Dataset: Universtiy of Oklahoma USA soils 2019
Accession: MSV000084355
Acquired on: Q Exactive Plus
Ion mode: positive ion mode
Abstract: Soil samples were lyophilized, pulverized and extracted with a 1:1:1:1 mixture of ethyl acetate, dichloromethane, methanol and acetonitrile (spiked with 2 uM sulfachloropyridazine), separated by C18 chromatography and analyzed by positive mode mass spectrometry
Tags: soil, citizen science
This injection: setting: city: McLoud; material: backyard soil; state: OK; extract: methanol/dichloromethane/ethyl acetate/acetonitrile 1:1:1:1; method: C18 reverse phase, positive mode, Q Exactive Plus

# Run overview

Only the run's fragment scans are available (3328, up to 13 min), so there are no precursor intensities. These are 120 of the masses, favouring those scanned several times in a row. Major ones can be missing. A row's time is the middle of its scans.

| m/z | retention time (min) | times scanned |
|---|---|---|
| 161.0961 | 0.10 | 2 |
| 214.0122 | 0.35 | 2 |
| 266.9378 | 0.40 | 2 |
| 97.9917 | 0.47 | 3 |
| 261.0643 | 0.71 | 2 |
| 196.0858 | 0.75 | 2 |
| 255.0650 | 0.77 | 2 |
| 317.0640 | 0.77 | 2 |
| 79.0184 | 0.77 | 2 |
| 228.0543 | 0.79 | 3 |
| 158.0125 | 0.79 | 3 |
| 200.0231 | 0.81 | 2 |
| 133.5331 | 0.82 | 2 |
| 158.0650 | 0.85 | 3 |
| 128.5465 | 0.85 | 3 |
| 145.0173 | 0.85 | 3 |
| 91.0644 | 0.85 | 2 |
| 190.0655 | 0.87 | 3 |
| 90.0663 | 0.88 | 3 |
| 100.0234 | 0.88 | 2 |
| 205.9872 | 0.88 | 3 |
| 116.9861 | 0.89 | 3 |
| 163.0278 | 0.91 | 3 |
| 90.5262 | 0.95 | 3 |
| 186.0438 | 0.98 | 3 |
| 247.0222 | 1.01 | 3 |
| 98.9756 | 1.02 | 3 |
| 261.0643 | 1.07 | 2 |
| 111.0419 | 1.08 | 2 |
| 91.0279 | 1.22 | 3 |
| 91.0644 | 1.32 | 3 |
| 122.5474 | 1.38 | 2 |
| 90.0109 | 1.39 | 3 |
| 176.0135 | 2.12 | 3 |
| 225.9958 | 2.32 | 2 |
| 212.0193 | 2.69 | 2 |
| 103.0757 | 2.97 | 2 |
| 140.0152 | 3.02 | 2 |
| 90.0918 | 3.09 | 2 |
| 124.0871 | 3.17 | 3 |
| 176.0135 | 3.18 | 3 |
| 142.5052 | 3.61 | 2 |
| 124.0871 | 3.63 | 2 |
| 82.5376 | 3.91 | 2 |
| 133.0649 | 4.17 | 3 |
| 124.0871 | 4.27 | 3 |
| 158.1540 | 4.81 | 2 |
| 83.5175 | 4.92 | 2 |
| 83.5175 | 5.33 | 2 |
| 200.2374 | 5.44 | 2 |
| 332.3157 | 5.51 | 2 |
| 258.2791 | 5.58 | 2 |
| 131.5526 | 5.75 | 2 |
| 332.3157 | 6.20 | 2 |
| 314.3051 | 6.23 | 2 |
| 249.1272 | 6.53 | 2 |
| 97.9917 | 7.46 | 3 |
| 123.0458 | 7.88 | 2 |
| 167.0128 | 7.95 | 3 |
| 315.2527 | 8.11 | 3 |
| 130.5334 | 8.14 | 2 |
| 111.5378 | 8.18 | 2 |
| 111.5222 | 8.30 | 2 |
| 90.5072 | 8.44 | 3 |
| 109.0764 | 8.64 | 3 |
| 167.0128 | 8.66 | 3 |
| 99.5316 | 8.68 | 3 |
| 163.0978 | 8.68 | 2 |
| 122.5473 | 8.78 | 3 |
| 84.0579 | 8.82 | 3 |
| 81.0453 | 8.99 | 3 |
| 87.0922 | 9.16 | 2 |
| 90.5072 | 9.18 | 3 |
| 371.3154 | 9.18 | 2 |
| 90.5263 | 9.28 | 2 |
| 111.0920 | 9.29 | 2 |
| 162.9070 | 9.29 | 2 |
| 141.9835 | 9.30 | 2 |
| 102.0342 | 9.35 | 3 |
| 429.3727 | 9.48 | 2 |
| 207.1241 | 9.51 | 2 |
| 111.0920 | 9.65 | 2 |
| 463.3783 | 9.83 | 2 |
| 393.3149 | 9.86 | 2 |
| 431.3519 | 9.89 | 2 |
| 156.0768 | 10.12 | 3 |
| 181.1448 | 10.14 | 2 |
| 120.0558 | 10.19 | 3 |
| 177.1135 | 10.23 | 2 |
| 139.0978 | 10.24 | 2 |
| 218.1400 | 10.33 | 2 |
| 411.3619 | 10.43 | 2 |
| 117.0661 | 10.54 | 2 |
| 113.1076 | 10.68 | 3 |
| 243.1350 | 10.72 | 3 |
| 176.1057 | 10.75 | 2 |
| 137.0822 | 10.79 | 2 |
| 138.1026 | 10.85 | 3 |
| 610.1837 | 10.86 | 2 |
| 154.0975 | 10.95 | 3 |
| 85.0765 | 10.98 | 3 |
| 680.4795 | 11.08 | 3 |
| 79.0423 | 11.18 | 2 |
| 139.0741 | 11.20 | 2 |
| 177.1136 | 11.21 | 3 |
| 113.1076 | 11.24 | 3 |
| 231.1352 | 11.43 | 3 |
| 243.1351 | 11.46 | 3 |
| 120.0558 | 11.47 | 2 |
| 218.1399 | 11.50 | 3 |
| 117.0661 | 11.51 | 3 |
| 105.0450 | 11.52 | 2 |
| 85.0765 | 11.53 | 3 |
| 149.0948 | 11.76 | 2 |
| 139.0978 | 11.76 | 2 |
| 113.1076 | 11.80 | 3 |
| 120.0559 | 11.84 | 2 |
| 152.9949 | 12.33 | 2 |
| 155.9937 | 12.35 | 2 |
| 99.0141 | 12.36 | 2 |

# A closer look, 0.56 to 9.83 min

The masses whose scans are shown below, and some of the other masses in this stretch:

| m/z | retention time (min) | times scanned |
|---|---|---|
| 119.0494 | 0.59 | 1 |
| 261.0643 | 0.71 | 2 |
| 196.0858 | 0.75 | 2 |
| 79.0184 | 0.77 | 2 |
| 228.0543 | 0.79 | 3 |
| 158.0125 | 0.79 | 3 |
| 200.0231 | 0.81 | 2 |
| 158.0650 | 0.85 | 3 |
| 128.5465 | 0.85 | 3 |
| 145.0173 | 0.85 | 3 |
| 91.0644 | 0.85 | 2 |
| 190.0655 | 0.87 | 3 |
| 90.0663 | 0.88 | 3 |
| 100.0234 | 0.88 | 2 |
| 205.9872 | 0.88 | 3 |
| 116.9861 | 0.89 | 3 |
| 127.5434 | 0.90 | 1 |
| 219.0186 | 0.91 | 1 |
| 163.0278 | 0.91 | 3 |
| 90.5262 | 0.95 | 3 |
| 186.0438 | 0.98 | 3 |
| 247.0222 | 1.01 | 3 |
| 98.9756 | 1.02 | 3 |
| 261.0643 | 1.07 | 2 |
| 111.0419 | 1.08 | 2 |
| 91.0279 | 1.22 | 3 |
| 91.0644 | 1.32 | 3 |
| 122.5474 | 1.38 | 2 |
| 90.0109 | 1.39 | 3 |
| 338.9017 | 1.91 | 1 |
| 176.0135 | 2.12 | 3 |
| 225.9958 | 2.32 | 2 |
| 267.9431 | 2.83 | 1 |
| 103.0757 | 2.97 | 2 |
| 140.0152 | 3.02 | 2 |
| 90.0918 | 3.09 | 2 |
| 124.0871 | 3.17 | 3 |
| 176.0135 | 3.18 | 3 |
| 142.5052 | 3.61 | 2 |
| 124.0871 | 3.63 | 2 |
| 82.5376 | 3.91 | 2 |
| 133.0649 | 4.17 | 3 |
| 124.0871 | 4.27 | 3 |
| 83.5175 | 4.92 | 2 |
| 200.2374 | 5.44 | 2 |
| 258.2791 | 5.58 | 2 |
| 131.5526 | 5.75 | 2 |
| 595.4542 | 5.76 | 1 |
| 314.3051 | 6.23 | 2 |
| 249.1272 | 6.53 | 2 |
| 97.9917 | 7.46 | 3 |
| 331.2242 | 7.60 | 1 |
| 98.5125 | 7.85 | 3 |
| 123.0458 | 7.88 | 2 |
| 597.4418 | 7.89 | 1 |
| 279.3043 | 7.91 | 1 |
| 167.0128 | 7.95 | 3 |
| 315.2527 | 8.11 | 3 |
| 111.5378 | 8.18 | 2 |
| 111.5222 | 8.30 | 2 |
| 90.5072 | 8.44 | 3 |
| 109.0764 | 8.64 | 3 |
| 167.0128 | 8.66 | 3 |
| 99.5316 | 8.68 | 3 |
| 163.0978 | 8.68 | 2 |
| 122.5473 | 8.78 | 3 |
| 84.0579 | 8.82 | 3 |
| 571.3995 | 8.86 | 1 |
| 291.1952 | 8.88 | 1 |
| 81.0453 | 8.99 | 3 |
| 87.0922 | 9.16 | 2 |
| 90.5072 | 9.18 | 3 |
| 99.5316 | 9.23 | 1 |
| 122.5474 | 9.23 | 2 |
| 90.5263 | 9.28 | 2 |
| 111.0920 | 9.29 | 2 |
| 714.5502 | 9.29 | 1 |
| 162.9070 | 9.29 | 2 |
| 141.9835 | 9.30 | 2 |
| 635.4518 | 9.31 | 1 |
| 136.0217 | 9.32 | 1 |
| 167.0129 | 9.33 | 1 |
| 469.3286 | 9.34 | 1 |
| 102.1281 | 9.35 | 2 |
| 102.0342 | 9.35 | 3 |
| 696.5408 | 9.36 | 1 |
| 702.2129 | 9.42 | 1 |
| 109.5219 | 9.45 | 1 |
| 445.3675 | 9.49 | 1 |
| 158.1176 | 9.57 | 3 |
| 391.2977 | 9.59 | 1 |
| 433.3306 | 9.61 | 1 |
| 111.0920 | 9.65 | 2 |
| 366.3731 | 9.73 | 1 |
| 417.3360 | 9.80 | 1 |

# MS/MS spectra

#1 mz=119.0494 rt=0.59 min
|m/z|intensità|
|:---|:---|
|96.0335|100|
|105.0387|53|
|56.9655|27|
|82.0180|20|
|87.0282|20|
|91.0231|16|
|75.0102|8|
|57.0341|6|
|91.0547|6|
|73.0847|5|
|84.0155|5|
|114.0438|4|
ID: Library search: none. No confident formula. Low-mass fragments fit 91.0547 C7H7+.

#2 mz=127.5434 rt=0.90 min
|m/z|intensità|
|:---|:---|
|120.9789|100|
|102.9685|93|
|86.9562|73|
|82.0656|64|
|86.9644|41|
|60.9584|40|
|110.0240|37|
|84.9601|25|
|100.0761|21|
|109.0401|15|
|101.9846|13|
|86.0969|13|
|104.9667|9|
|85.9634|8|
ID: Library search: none. No confident formula.

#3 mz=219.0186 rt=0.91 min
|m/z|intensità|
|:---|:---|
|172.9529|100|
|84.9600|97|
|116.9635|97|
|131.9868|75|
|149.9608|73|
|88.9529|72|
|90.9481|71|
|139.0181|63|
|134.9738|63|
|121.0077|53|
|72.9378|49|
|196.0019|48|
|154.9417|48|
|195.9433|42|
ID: Reads as inorganic or metal-containing ion.

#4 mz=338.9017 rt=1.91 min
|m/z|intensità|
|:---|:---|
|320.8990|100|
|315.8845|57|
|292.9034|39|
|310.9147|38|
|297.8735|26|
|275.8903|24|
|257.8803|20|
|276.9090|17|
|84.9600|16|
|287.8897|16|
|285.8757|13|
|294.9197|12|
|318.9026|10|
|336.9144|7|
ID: Reads as inorganic or metal-containing ion.

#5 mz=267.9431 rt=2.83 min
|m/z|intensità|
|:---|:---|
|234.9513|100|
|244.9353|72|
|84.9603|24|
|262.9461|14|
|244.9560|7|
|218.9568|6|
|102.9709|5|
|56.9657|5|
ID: Reads as inorganic or metal-containing ion.

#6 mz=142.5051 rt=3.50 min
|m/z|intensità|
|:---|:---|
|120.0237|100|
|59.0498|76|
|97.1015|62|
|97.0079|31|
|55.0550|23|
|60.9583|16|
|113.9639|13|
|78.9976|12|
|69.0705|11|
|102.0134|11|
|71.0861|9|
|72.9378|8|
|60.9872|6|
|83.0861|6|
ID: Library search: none. No confident formula.

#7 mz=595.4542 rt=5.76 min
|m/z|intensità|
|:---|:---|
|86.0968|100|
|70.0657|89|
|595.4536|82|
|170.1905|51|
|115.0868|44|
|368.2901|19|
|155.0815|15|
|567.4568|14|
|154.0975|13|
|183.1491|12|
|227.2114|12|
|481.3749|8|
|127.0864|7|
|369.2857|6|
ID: Likely formula C31H58N6O5 ([M+H]+, ion C31H59N6O5+).
Peak formulas, by exact mass: 70.0657 = C4H8N+ | 86.0968 = C5H12N+ | 115.0868 = C5H11N2O+ | 127.0864 = C6H11N2O+ | 154.0975 = C7H12N3O+ | 155.0815 = C7H11N2O2+ | 170.1905 = C11H24N+ | 183.1491 = C10H19N2O+ | 227.2114 = C13H27N2O+ | 369.2857 = C19H37N4O3+ | 481.3749 = C26H49N4O4+ | 595.4536 = precursor

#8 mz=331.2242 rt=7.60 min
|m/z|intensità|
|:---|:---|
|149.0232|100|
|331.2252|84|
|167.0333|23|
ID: Tentative composition C19H32NaO3+.

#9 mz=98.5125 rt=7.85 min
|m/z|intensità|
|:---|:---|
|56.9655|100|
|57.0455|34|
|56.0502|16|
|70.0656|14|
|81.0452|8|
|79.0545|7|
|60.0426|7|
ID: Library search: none. No confident formula.

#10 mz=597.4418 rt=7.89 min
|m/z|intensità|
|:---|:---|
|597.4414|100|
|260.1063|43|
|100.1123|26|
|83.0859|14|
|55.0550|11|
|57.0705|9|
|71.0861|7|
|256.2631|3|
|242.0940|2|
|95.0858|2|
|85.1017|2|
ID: Tentative composition C40H57N2O2+.
Peak formulas, by exact mass: 55.0550 = C4H7+ | 57.0705 = C4H9+ | 71.0861 = C5H11+ | 83.0859 = C6H11+ | 85.1017 = C6H13+ | 95.0858 = C7H11+ | 100.1123 = C6H14N+ | 256.2631 = C16H34NO+ | 597.4414 = precursor

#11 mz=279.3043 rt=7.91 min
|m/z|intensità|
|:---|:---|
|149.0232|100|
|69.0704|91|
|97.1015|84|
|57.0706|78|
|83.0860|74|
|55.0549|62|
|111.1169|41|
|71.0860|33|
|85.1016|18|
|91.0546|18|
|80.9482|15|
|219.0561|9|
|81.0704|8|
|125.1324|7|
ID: The ion is C20H39+.
Peak formulas, by exact mass: 55.0549 = C4H7+ | 57.0706 = C4H9+ | 69.0704 = C5H9+ | 71.0860 = C5H11+ | 81.0704 = C6H9+ | 83.0860 = C6H11+ | 85.1016 = C6H13+ | 97.1015 = C7H13+ | 111.1169 = C8H15+ | 125.1324 = C9H17+
Possible structures for C20H40O [M+H-H2O]+ (probability): phytol, CC(=CCO)CCCC(C)CCCC(C)CCCC(C)C, p=0.38 | Isophytol, C=CC(C)(O)CCCC(C)CCCC(C)CCCC(C)C, p=0.06 | 1-methylcyclononadecan-1-ol, CC1(O)CCCCCCCCCCCCCCCCCC1, p=0.04 | 2-methylnonadec-10-en-2-ol, CCCCCCCCC=CCCCCCCCC(C)(C)O, p=0.04 | other, p=0.48

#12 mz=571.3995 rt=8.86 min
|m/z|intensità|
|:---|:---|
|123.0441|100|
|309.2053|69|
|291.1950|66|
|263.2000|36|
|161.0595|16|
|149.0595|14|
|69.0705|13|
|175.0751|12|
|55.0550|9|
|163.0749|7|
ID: The ion is C35H55O6+. Likely class: Benzene and substituted derivatives.
Peak formulas, by exact mass: 55.0550 = C4H7+ | 69.0705 = C5H9+ | 123.0441 = C7H7O2+ | 149.0595 = C9H9O2+ | 161.0595 = C10H9O2+ | 163.0749 = C10H11O2+ | 175.0751 = C11H11O2+ | 263.2000 = C17H27O2+ | 291.1950 = C18H27O3+

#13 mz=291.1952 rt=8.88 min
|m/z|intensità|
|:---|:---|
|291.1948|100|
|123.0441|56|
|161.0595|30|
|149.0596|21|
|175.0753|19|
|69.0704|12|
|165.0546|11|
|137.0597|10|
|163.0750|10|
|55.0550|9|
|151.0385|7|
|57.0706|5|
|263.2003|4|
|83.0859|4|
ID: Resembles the [M+H-H2O]+ spectrum of 1-(3,5-dihydroxyphenyl)-12-hydroxytridecan-2-one (CC(O)CCCCCCCCCC(=O)Cc1cc(O)cc(O)c1, m/z 305.2111); the precursor differs by -CH2. Ion formula C18H27O3+. The formula is firmer than the structure.
Peak formulas, by exact mass: 55.0550 = C4H7+ | 57.0706 = C4H9+ | 69.0704 = C5H9+ | 83.0859 = C6H11+ | 123.0441 = C7H7O2+ | 149.0596 = C9H9O2+ | 161.0595 = C10H9O2+ | 163.0750 = C10H11O2+ | 165.0546 = C9H9O3+ | 175.0753 = C11H11O2+ | 291.1948 = precursor

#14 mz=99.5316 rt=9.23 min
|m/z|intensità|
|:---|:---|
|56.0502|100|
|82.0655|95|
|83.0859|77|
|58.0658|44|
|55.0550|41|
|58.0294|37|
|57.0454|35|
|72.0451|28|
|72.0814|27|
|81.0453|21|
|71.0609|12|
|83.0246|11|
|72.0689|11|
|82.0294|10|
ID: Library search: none. No confident formula.

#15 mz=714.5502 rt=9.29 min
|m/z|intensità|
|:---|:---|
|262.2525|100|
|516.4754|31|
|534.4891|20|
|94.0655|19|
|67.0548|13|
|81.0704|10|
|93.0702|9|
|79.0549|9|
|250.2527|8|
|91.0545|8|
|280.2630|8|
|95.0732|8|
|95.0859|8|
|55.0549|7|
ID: A weak lead: HexCer 34:2;O3, C40H75NO9, [M+H]+.
Peak formulas, by exact mass: 55.0549 = C4H7+ | 67.0548 = C5H7+ | 79.0549 = C6H7+ | 81.0704 = C6H9+ | 91.0545 = C7H7+ | 93.0702 = C7H9+ | 94.0655 = C6H8N+ | 95.0859 = C7H11+ | 250.2527 = C17H32N+ | 262.2525 = C18H32N+ | 280.2630 = C18H34NO+ | 534.4891 = C34H64NO3+

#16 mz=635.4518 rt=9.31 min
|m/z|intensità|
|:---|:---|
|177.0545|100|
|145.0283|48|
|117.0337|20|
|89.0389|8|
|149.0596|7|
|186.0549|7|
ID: Tentatively COc1cc(C=CC(=O)OCCCCCCCCCCCCCCCCCCCCCCCC(=O)OCC(O)CO)ccc1O or a related isomer (C37H62O8, [M+H]+). Likely class: Cinnamic acids and derivatives.
Peak formulas, by exact mass: 89.0389 = C7H5+ | 117.0337 = C8H5O+ | 145.0283 = C9H5O2+ | 149.0596 = C9H9O2+ | 177.0545 = C10H9O3+

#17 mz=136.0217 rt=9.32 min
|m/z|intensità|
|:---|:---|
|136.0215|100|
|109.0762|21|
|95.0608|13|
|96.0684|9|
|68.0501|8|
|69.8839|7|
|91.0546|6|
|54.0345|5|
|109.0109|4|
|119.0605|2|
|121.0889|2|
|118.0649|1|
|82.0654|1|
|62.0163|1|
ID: Tentative composition C7H6NS+. This spectrum alone may not be enough to confirm it.

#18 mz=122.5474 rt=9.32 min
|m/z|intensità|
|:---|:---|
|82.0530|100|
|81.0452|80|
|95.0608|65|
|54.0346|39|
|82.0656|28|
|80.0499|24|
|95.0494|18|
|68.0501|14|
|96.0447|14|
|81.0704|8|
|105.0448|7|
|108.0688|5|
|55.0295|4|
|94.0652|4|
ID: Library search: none. No confident formula.

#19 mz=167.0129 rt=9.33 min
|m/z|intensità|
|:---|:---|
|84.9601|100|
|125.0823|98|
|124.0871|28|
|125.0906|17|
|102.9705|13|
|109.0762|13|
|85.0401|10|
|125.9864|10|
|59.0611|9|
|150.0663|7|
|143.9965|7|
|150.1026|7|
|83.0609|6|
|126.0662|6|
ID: Reads as inorganic or metal-containing ion. A better scan would help confirm this.

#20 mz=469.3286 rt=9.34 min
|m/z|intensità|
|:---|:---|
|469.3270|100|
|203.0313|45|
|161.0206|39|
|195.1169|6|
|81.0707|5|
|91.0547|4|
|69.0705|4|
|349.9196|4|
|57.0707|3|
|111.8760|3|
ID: Tentative composition C28H46NaO4+. Another ion of the same compound would help confirm this.
Peak formulas, by exact mass: 57.0707 = C4H9+ | 69.0705 = C5H9+ | 81.0707 = C6H9+ | 91.0547 = C7H7+ | 161.0206 = C7H6NaO3+ | 195.1169 = C15H15+ | 203.0313 = C9H8NaO4+ | 469.3270 = precursor

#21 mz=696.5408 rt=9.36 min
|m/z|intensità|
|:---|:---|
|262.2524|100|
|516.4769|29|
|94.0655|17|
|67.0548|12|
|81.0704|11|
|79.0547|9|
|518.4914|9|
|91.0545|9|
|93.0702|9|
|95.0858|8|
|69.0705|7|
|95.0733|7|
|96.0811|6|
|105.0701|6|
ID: Appears at about the same time as scan 15, and the two masses fit one molecule, C40H75NO9, as [M+H]+ there and [M+H-H2O]+ here. Going by this scan only: A weak lead: HexCer 34:3;O2, C40H73NO8, [M+H]+.
Peak formulas, by exact mass: 67.0548 = C5H7+ | 69.0705 = C5H9+ | 79.0547 = C6H7+ | 81.0704 = C6H9+ | 91.0545 = C7H7+ | 93.0702 = C7H9+ | 94.0655 = C6H8N+ | 95.0858 = C7H11+ | 96.0811 = C6H10N+ | 105.0701 = C8H9+ | 262.2524 = C18H32N+ | 516.4769 = C34H62NO2+

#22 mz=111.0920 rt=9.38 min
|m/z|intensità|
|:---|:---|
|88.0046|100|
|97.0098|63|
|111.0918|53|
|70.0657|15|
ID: The ion is C6H11N2+. A better scan would help confirm this. Much of the strong signal is not assigned to this ion.

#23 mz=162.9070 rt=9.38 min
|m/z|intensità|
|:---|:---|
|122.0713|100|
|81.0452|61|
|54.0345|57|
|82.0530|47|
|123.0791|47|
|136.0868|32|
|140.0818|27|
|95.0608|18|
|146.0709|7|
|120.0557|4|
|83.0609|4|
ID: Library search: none. No confident formula.

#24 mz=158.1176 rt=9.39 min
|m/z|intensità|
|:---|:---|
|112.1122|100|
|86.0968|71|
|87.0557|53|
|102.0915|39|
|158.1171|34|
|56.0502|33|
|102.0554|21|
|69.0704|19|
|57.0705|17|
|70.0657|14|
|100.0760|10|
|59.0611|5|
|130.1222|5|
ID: Likely formula C8H15NO2 ([M+H]+, ion C8H16NO2+).
Peak formulas, by exact mass: 56.0502 = C3H6N+ | 57.0705 = C4H9+ | 69.0704 = C5H9+ (loss of C3H7NO2) | 70.0657 = C4H8N+ (loss of C4H8O2) | 86.0968 = C5H12N+ (loss of C3H4O2) | 100.0760 = C5H10NO+ (loss of C3H6O) | 102.0554 = C4H8NO2+ (loss of C4H8) | 102.0915 = C5H12NO+ (loss of C3H4O) | 112.1122 = C7H14N+ (loss of CH2O2) | 130.1222 = C7H16NO+ (loss of CO) | 158.1171 = precursor
Possible structures for C8H15NO2 [M+H]+ (probability): 2-(ethenylamino)-4-methylpentanoic acid, C=CNC(CC(C)C)C(=O)O, p=0.13 | 2-methyl-4-(2-methylpropyl)-1,3-oxazolidin-5-one, CC(C)CC1NC(C)OC1=O, p=0.04 | other, p=0.83

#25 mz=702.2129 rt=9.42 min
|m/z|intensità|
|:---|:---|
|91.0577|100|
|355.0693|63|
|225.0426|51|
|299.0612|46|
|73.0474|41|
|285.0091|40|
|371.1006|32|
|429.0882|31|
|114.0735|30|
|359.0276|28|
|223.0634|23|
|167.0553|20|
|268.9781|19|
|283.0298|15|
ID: Reads as siloxane background ion.

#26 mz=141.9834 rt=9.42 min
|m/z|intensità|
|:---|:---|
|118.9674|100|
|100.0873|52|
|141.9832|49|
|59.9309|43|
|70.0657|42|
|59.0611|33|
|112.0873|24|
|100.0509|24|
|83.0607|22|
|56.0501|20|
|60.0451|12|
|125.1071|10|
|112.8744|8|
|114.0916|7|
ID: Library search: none. No confident formula.

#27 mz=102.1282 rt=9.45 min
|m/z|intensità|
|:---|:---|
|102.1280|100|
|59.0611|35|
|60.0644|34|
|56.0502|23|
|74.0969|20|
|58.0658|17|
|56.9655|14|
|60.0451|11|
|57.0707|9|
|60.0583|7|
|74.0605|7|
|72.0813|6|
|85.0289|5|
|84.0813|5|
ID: The ion is C6H16N+.

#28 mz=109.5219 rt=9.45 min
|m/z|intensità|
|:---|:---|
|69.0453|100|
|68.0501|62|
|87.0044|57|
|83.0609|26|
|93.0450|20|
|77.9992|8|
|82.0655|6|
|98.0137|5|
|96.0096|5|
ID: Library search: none. No confident formula.

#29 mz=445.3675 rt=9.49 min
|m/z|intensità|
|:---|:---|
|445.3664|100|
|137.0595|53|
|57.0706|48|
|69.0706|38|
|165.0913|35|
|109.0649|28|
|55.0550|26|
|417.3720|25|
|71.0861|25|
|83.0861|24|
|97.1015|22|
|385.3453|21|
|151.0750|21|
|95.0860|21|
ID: The ion is C29H49O3+.
Peak formulas, by exact mass: 55.0550 = C4H7+ | 57.0706 = C4H9+ | 69.0706 = C5H9+ | 71.0861 = C5H11+ | 83.0861 = C6H11+ | 95.0860 = C7H11+ | 97.1015 = C7H13+ | 109.0649 = C7H9O+ | 137.0595 = C8H9O2+ | 151.0750 = C9H11O2+ | 165.0913 = C10H13O2+ | 417.3720 = C28H49O2+ (loss of CO) | 445.3664 = precursor

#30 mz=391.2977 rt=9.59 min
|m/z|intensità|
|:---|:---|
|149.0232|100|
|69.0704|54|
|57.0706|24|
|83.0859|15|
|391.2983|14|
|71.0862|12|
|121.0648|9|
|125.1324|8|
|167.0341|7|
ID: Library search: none. Ranked ion formulas (unconfirmed): C21H44O4P+, score 0.64. The first would be C21H43O4P as [M+H]+. Assuming C21H44O4P+: peaks explained: 125.1324 C9H17+, 121.0648 C8H9O+, 83.0859 C6H11+, 71.0862 C5H11+, 69.0704 C5H9+, 57.0706 C4H9+.

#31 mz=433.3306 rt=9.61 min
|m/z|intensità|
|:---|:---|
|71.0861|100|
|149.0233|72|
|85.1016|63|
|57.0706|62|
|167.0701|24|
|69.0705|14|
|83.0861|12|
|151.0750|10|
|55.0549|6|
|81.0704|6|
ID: The ion is C27H45O4+. Likely class: Benzene and substituted derivatives.
Peak formulas, by exact mass: 55.0549 = C4H7+ | 57.0706 = C4H9+ | 69.0705 = C5H9+ | 71.0861 = C5H11+ | 81.0704 = C6H9+ | 83.0861 = C6H11+ | 85.1016 = C6H13+ | 149.0233 = C8H5O3+ | 151.0750 = C9H11O2+ | 167.0701 = C9H11O3+

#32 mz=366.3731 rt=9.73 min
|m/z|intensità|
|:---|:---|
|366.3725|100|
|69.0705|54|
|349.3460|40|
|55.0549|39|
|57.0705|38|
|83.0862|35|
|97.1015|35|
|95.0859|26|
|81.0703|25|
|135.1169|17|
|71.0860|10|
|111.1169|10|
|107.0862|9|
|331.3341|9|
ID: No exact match. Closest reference: FA 18:1 amide ([M+H]+ 282.2791), shifted by +84.0939 (+C6H12). Ion C24H48NO+, neutral C24H47NO. Probably C6H12 more (longer chain); the site is not known. The link is tentative.
Peak formulas, by exact mass: 55.0549 = C4H7+ | 57.0705 = C4H9+ | 69.0705 = C5H9+ | 71.0860 = C5H11+ | 81.0703 = C6H9+ | 83.0862 = C6H11+ | 95.0859 = C7H11+ | 97.1015 = C7H13+ | 107.0862 = C8H11+ | 111.1169 = C8H15+ | 135.1169 = C10H15+ | 349.3460 = C24H45O+ (loss of NH3) | 366.3725 = precursor

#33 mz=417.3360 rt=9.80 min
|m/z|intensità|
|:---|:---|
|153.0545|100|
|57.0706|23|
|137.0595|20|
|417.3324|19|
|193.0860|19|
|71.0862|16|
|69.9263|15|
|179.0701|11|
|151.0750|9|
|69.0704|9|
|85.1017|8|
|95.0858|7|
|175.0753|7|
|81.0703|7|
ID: The ion is C27H45O3+. May be an in-source fragment.
Peak formulas, by exact mass: 57.0706 = C4H9+ | 69.0704 = C5H9+ | 71.0862 = C5H11+ | 81.0703 = C6H9+ | 85.1017 = C6H13+ | 95.0858 = C7H11+ | 137.0595 = C8H9O2+ | 151.0750 = C9H11O2+ | 153.0545 = C8H9O3+ | 175.0753 = C11H11O2+ | 179.0701 = C10H11O3+ | 193.0860 = C11H13O3+ | 417.3324 = precursor

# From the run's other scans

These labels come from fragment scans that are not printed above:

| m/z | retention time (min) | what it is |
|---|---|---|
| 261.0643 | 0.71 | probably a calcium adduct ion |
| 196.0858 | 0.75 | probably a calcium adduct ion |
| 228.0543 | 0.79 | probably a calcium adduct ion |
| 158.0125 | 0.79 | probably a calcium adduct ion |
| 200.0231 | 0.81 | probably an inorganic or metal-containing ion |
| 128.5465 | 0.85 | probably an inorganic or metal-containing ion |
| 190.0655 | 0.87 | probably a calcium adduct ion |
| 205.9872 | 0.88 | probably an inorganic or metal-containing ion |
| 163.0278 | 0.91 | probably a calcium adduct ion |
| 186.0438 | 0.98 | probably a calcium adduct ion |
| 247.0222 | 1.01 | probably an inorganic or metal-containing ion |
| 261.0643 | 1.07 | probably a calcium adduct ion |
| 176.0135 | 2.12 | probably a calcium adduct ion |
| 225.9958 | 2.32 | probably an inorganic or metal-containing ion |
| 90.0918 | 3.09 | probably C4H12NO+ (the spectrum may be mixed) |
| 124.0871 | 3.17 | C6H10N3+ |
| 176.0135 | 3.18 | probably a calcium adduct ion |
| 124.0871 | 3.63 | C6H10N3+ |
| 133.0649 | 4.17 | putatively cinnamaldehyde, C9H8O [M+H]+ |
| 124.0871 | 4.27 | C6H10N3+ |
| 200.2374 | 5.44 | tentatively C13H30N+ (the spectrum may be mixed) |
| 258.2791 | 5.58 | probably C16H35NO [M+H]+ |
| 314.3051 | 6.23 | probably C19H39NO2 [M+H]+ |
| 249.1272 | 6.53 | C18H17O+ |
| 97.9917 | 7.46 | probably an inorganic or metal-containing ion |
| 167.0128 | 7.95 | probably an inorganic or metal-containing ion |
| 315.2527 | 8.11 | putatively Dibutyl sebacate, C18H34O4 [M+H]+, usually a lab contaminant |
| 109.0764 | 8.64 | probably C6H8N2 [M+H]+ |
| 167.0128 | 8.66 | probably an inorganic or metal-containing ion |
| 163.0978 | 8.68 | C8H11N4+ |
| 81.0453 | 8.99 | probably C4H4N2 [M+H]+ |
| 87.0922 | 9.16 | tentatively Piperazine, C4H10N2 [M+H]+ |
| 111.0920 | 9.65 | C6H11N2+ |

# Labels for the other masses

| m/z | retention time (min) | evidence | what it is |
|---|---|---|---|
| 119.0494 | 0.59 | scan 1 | no label |
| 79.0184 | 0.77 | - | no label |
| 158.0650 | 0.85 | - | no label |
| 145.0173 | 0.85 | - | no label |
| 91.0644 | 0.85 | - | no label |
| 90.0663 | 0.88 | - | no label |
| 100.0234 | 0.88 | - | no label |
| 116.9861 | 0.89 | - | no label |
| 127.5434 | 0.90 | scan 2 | no label |
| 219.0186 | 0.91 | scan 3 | probably an inorganic or metal-containing ion |
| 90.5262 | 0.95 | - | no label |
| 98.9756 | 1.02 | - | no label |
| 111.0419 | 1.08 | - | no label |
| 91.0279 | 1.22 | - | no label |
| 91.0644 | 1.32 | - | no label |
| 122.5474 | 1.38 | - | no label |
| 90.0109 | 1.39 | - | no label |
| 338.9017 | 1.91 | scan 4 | probably an inorganic or metal-containing ion |
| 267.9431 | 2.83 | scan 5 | probably an inorganic or metal-containing ion |
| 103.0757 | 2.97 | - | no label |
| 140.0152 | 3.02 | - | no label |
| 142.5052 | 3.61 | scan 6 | no label |
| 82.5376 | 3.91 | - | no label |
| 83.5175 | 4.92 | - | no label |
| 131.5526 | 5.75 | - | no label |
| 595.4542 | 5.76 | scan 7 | probably C31H58N6O5 [M+H]+ |
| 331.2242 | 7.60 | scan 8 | tentatively C19H32NaO3+ |
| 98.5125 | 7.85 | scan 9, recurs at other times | no label (perhaps background, or a peak's tail) |
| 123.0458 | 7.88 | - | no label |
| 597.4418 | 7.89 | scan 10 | tentatively C40H57N2O2+ |
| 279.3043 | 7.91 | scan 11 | C20H39+ |
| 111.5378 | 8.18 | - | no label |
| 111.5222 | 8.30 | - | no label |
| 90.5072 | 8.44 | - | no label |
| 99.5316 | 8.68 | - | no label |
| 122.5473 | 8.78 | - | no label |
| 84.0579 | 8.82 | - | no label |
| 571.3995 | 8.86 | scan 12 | C35H55O6+ |
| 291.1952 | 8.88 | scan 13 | C18H27O3+ |
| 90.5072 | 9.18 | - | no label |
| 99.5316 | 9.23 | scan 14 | no label |
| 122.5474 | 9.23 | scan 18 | no label |
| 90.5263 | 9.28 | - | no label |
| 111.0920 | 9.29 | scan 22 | probably C6H11N2+ (the spectrum may be mixed) |
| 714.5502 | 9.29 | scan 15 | tentatively HexCer 34:2;O3, C40H75NO9 [M+H]+ |
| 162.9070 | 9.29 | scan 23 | no label |
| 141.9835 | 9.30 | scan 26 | no label |
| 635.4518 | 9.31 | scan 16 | tentatively COc1cc(C=CC(=O)OCCCCCCCCCCCCCCCCCCCCCCCC(=O)OCC(O)CO)ccc1O or an isomer, C37H62O8 [M+H]+ |
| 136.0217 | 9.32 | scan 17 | tentatively C7H6NS+ |
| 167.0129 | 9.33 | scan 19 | probably an inorganic or metal-containing ion |
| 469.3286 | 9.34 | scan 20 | tentatively C28H46NaO4+ |
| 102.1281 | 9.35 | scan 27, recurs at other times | probably C6H16N+ (perhaps background, or a peak's tail) |
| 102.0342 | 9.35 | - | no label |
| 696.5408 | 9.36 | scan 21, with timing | tentatively HexCer 34:3;O2, C40H73NO8 [M+H]+, though it may just be [M+H-H2O]+ of the molecule that gives 714.5502 (tentatively HexCer 34:2;O3) |
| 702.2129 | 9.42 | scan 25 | probably a siloxane background ion |
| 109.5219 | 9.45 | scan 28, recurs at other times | no label (perhaps background, or a peak's tail) |
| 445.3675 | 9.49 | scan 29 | C29H49O3+ |
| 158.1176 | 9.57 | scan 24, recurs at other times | probably C8H15NO2 [M+H]+ (perhaps background, or a peak's tail) |
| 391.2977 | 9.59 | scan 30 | no label |
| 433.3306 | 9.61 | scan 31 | C27H45O4+ |
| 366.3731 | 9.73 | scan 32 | probably C24H47NO [M+H]+ |
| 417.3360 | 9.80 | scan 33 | C27H45O3+ |